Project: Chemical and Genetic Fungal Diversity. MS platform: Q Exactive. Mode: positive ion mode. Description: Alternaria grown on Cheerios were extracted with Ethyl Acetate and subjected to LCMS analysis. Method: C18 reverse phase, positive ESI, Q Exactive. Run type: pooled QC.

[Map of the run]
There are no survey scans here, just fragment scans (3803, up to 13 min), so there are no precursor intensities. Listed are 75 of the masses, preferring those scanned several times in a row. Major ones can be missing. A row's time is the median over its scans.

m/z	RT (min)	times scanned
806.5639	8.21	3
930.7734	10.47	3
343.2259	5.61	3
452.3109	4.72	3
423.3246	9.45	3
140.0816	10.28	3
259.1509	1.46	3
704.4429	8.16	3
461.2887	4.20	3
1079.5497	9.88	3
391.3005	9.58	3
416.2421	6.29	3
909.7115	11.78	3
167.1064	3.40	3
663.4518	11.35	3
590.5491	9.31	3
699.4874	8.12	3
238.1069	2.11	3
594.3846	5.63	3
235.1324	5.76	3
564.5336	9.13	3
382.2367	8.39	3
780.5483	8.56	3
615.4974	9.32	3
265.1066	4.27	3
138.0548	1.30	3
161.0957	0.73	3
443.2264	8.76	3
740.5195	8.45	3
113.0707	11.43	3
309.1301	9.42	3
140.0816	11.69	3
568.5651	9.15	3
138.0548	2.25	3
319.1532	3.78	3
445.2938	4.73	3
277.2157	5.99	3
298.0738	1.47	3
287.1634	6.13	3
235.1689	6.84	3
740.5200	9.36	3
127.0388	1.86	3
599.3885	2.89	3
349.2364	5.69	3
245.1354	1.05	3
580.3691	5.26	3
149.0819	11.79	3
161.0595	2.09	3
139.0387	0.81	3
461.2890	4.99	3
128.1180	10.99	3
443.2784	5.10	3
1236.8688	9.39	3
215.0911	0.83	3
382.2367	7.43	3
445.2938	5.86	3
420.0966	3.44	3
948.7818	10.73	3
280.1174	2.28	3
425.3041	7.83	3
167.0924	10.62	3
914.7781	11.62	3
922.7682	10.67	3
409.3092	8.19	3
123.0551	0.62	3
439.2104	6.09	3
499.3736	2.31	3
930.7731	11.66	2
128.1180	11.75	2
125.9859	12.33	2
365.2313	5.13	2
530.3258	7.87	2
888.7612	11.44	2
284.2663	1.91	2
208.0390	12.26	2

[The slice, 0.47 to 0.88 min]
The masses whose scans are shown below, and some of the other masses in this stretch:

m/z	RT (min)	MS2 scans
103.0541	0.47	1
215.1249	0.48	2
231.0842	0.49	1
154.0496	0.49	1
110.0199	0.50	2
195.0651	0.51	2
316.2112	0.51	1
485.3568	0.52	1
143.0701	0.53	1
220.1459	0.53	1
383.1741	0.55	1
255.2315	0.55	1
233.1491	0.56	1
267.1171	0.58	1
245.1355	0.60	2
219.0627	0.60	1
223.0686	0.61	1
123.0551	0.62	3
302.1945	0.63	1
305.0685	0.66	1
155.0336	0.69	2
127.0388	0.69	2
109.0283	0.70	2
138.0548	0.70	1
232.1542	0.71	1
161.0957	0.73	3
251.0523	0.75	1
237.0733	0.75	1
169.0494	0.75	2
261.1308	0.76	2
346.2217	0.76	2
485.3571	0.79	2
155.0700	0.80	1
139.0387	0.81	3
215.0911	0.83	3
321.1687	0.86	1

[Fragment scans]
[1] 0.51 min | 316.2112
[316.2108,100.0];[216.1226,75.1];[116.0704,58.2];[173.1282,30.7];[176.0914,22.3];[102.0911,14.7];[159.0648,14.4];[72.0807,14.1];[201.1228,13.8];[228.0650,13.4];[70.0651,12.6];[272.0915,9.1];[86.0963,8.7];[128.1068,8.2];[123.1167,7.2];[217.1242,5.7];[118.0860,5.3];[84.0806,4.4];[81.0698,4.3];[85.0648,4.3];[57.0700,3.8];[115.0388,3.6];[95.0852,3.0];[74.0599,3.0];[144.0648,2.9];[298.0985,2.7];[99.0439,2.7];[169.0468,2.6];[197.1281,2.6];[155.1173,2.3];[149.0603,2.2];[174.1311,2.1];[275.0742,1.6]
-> Tentatively COC(=O)CCC(=O)OCCN1C(C)(C)CC(O)CC1(C)C (C16H29NO5, [M+H]+).
Annotated peaks:
57.0700 C4H9+
70.0651 C4H8N+
72.0807 C4H10N+
81.0698 C6H9+
84.0806 C5H10N+
85.0648 C5H9O+
86.0963 C5H12N+
95.0852 C7H11+
102.0911 C5H12NO+
115.0388 C5H7O3+
116.0704 C5H10NO2+
118.0860 C5H12NO2+
123.1167 C9H15+
128.1068 C7H14NO+
159.0648 C7H11O4+
176.0914 C7H14NO4+
216.1226 C10H18NO4+
316.2108 precursor
Ranked candidates for C16H29NO5 [M+H]+:
COC(=O)CCC(=O)OCCN1C(C)(C)CC(O)CC1(C)C 0.58
C=C(CC(=O)OC)OOCCN1C(C)(C)CC(O)CC1(C)C 0.07
COC(=O)CCC(=O)OCCN1C(C)(C)CCC(O)C1(C)C 0.03
none of these 0.32

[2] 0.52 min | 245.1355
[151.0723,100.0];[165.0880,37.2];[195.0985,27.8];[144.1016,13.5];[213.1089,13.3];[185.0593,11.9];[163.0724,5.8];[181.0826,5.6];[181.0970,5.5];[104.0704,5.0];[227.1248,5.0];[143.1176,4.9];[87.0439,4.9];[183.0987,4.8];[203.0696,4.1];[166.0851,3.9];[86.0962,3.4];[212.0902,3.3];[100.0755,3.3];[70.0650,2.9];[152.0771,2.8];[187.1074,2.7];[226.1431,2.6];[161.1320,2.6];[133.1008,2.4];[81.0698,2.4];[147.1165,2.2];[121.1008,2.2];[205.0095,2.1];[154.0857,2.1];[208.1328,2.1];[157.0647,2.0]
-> Tentative composition C8H17N6O3+. A better scan would help confirm this.
Annotated peaks:
87.0439 C4H7O2+
104.0704 C4H10NO2+
163.0724 C6H7N6+
165.0880 C6H9N6+
181.0826 C6H9N6O+
183.0987 C6H11N6O+ (C2H6O2 lost)
195.0985 C7H11N6O+
213.1089 C7H13N6O2+ (CH4O lost)
227.1248 C8H15N6O2+ (H2O lost)
Ranked candidates for C8H16N6O3 [M+H]+:
COCNc1nc(NCO)nc(NCOC)n1 0.21
COCN(COC)c1nc(N)nc(NCO)n1 0.10
none of these 0.69

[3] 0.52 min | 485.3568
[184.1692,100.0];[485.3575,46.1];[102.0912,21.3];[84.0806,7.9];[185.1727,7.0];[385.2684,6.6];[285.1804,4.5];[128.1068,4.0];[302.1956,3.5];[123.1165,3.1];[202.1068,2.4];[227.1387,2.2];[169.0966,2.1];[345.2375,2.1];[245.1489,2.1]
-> Tentative composition C26H49N2O6+.
Annotated peaks:
84.0806 C5H10N+
102.0912 C5H12NO+
128.1068 C7H14NO+
184.1692 C11H22NO+
285.1804 C14H25N2O4+
385.2684 C20H37N2O5+
485.3575 precursor
Ranked candidates for C26H48N2O6 [M+H]+:
CC1(C)CC(O)CC(C)(C)N1CCOC(=O)CCC(=O)OCCN1C(C)(C)CC(O)CC1(C)C (in silico) 0.16
none of these 0.84

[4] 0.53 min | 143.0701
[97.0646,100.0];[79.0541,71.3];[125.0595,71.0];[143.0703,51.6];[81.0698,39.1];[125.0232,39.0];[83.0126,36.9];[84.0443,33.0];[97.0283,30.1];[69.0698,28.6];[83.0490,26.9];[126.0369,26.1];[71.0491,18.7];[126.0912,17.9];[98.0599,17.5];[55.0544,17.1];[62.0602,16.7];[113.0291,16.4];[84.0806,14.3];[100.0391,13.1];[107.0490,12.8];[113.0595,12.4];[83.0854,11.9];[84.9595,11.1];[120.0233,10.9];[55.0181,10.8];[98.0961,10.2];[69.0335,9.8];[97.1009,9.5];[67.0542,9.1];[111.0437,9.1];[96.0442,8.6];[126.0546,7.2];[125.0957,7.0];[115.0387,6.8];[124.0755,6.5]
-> Mass differences fit H2O to 125.0595, CH2O2 to 97.0646, C2H6O to 97.0283, CH2O2 + H2O to 79.0541. Low-mass fragments fit 125.0595 C7H9O2+, 115.0387 C5H7O3+, 113.0595 C6H9O2+, 111.0437 C6H7O2+, 100.0391 C4H6NO2+, 98.0599 C5H8NO+, 97.0646 C6H9O+, 97.0283 C5H5O2+, 96.0442 C5H6NO+, 84.0443 C4H6NO+, 83.0854 C6H11+, 83.0490 C5H7O+, 83.0126 C4H3O2+, 81.0698 C6H9+, 79.0541 C6H7+, 71.0491 C4H7O+, 69.0698 C5H9+, 69.0335 C4H5O+, 67.0542 C5H7+, 62.0602 C2H8NO+, 55.0544 C4H7+, 55.0181 C3H3O+. Commonly read as 84.0443 (glutamate or glutamine fragment), though other structures fit. No formula scored well. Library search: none.

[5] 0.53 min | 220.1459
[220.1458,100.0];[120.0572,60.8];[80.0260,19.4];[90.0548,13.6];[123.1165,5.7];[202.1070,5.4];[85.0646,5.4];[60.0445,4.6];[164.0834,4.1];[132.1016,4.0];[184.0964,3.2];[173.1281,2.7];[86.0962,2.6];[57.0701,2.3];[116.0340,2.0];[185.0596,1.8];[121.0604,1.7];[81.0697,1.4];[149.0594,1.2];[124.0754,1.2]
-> Ion C11H23ClNO+, likely [M+H]+ of C11H22ClNO; structure open. Likely class: Piperidines.
Annotated peaks:
60.0445 C2H6NO+
80.0260 C2H7ClN+
85.0646 C5H9O+
86.0962 C5H12N+
120.0572 C5H11ClN+
123.1165 C9H15+
164.0834 C7H15ClNO+ (C4H8 lost)
220.1458 precursor
Ranked candidates for C11H22ClNO [M+H]+:
CC1(C)CC(O)CC(C)(C)N1CCCl (in silico) 0.18
none of these 0.82

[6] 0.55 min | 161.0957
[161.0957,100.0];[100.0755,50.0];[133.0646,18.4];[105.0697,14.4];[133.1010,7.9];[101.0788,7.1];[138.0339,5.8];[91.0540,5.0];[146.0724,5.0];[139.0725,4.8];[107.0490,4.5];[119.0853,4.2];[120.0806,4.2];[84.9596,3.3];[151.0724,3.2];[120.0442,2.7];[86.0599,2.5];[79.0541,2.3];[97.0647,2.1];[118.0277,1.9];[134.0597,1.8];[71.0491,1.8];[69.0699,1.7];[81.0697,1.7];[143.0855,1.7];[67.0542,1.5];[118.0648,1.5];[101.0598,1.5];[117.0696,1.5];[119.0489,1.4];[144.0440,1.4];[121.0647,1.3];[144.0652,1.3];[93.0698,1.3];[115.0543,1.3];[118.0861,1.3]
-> Composition C11H13O+; not identified further.

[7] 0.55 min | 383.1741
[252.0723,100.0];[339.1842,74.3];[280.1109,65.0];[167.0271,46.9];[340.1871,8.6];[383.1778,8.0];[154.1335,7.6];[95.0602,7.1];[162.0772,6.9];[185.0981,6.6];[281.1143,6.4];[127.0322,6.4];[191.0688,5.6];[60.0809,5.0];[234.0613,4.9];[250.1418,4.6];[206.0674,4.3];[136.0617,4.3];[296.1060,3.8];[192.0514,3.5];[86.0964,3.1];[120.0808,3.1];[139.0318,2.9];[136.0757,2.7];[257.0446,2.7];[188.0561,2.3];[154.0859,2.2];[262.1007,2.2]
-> Mass differences fit CO2 to 339.1842. Low-mass fragments fit 162.0772 C7H8N5+, 154.1335 C8H16N3+, 95.0602 C5H7N2+. No formula scored well. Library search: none.

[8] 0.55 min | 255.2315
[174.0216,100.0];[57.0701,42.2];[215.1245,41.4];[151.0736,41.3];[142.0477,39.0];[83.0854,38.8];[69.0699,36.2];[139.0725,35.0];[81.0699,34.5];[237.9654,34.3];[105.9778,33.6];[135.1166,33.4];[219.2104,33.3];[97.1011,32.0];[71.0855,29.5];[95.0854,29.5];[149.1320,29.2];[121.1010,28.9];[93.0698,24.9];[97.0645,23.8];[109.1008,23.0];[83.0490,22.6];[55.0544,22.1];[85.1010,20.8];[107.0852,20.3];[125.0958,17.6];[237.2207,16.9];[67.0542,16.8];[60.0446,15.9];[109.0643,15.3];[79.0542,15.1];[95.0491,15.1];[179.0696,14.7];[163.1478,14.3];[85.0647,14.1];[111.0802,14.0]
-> Composition C16H31O2+; not identified further.
Annotated peaks:
55.0544 C4H7+
57.0701 C4H9+
67.0542 C5H7+
69.0699 C5H9+
71.0855 C5H11+
79.0542 C6H7+
81.0699 C6H9+
83.0490 C5H7O+
83.0854 C6H11+
85.0647 C5H9O+
85.1010 C6H13+
93.0698 C7H9+
95.0491 C6H7O+
95.0854 C7H11+
97.0645 C6H9O+
97.1011 C7H13+
107.0852 C8H11+
109.0643 C7H9O+
109.1008 C8H13+
111.0802 C7H11O+
121.1010 C9H13+
125.0958 C8H13O+
135.1166 C10H15+
219.2104 C16H27+ (2 H2O lost)
237.2207 C16H29O+ (H2O lost)

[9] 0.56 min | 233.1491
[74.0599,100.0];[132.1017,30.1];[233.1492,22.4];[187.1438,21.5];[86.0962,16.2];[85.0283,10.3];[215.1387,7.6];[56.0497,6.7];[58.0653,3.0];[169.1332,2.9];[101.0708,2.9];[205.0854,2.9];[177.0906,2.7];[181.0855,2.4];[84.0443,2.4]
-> Ion C10H21N2O4+, likely [M+H]+ of C10H20N2O4; structure open. Likely class: Carboxylic acids and derivatives.
Annotated peaks:
56.0497 C3H6N+
74.0599 C3H8NO+
85.0283 C4H5O2+
86.0962 C5H12N+
132.1017 C6H14NO2+
187.1438 C9H19N2O2+ (CH2O2 lost)
215.1387 C10H19N2O3+ (H2O lost)
233.1492 precursor

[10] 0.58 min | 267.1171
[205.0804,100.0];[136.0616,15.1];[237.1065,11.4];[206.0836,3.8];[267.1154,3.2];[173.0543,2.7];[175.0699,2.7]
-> Ion C8H16N6NaO3+, likely [M+Na]+ of C8H16N6O3; structure open.
Annotated peaks:
136.0616 C5H6N5+
205.0804 C6H10N6NaO+ (C2H6O2 lost)
237.1065 C7H14N6NaO2+ (CH2O lost)
267.1154 precursor
Ranked candidates for C8H16N6O3 [M+Na]+:
COCN(COC)c1nc(N)nc(NCO)n1 0.47
COCNc1nc(NCO)nc(NCOC)n1 0.10
COCNc1nc(N)nc(N(CO)COC)n1 0.05
none of these 0.38

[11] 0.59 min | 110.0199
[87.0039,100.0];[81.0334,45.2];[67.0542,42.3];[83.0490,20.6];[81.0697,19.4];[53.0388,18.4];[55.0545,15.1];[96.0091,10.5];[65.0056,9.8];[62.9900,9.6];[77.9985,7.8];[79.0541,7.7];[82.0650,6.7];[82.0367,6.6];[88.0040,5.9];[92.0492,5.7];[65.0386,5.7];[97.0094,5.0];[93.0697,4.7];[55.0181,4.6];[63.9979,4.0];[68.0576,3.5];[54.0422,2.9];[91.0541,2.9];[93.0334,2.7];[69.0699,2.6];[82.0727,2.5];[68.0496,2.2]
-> Low-mass fragments fit 65.0386 C5H5+. No formula scored well. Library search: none.

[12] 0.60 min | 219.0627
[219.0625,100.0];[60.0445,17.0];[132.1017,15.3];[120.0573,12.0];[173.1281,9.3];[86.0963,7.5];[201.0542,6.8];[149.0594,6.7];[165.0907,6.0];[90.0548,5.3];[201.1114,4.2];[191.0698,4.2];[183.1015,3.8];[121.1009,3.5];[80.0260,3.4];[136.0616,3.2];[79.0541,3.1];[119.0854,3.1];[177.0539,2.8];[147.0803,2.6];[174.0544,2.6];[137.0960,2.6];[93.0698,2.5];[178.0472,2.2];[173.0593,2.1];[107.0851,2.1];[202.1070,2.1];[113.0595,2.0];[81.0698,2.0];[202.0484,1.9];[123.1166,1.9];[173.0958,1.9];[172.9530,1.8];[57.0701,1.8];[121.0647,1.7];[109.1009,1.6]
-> Low-mass fragments fit 136.0616 C5H6N5+, 121.0647 C8H9O+, 119.0854 C9H11+, 113.0595 C6H9O2+, 107.0851 C8H11+, 93.0698 C7H9+, 90.0548 C3H8NO2+, 86.0963 C5H12N+, 81.0698 C6H9+, 79.0541 C6H7+, 60.0445 C2H6NO+, 57.0701 C4H9+. Commonly read as 136.0616 (protonated adenine), 86.0963 (leucine or isoleucine immonium), though other structures fit. No formula scored well. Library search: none.

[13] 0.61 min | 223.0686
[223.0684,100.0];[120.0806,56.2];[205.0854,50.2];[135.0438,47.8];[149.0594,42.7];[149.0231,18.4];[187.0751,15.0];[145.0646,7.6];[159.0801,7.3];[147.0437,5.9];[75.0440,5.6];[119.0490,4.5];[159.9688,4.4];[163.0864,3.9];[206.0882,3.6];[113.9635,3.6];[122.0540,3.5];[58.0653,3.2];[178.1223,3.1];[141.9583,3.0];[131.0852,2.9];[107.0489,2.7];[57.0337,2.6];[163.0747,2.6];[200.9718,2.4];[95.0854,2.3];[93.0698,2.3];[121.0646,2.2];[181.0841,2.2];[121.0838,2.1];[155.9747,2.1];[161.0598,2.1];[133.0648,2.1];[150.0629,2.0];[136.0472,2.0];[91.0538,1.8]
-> Composition C8H12N2NaO4+; not identified further. Another ion of the same compound would help confirm this.

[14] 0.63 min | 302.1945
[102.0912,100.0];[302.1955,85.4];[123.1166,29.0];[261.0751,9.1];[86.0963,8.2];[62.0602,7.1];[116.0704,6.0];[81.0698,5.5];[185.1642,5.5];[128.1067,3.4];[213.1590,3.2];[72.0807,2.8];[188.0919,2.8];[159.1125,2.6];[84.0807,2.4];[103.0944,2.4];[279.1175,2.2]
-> Tentatively CC1(C)CC(OC(=O)CCC(=O)O)CC(C)(C)N1CCO (C15H27NO5, [M+H]+).
Annotated peaks:
62.0602 C2H8NO+
81.0698 C6H9+
86.0963 C5H12N+
102.0912 C5H12NO+
116.0704 C5H10NO2+
123.1166 C9H15+
302.1955 precursor
Ranked candidates for C15H27NO5 [M+H]+:
CC1(C)CC(OC(=O)CCC(=O)O)CC(C)(C)N1CCO 0.52
CC1(C)CC(O)CC(C)(C)N1CCOC(=O)CCC(=O)O 0.07
CCON1C(C)(C)CC(OC(=O)CCC(=O)O)CC1(C)C 0.03
none of these 0.38

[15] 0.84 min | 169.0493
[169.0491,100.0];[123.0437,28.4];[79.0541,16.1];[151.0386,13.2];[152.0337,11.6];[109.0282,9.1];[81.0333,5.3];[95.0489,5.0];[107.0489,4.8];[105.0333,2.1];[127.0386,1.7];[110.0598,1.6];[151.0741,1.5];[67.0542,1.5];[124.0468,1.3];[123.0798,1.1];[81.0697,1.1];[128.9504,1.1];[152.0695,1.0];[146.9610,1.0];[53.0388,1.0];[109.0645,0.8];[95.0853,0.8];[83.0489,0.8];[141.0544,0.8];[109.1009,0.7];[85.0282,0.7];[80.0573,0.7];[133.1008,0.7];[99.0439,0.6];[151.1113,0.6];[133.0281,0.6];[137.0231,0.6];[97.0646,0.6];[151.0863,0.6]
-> Composition C8H9O4+; not identified further.
Annotated peaks:
67.0542 C5H7+
79.0541 C6H7+ (C2H2O4 lost)
81.0333 C5H5O+ (C3H4O3 lost)
95.0489 C6H7O+ (C2H2O3 lost)
105.0333 C7H5O+ (CH2O2 + H2O lost)
107.0489 C7H7O+ (CH2O3 lost)
109.0282 C6H5O2+ (C2H4O2 lost)
123.0437 C7H7O2+ (CH2O2 lost)
127.0386 C6H7O3+ (C2H2O lost)
151.0386 C8H7O3+ (H2O lost)
169.0491 precursor

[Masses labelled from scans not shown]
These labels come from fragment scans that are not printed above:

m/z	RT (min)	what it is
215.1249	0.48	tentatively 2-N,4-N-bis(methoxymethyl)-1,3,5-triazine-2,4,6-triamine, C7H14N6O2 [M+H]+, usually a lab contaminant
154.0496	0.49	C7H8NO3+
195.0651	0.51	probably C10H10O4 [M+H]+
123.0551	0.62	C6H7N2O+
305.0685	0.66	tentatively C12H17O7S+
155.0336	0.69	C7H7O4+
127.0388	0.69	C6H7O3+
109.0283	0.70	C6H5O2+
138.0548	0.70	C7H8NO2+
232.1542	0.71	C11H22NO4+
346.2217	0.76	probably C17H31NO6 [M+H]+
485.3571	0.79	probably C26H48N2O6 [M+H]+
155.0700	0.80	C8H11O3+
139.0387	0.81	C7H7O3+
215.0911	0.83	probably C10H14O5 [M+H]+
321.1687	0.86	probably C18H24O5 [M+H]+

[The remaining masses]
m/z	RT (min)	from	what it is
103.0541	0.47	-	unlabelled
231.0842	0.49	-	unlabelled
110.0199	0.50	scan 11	unlabelled
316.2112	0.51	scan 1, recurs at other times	tentatively COC(=O)CCC(=O)OCCN1C(C)(C)CC(O)CC1(C)C, C16H29NO5 [M+H]+, usually a lab contaminant (perhaps background, or a peak's tail)
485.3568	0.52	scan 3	tentatively C26H49N2O6+
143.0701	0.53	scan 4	unlabelled
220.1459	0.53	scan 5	probably C11H22ClNO [M+H]+
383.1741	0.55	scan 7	unlabelled
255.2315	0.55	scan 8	C16H31O2+
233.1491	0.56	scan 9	probably C10H20N2O4 [M+H]+
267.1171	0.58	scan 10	probably C8H16N6O3 [M+Na]+
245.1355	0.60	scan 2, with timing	probably [M+H]+ of the molecule that gives 267.1171 (C8H16N6O3)
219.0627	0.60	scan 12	unlabelled
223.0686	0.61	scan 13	probably C8H12N2NaO4+
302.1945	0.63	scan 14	tentatively CC1(C)CC(OC(=O)CCC(=O)O)CC(C)(C)N1CCO, C15H27NO5 [M+H]+, usually a lab contaminant
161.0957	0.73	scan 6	probably C11H13O+
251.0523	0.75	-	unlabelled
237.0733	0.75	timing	probably [M+Na]+ of the molecule that gives 215.0911 (C10H14O5)
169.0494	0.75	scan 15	C8H9O4+
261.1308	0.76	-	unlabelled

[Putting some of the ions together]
- At 0.58 min, 2 masses probably come from one molecule, C8H16N6O3: 267.1171 [M+Na]+ and 245.1355 [M+H]+.
- At 0.83 min, 2 masses probably come from one molecule, C10H14O5: 215.0911 [M+H]+ and 237.0733 [M+Na]+.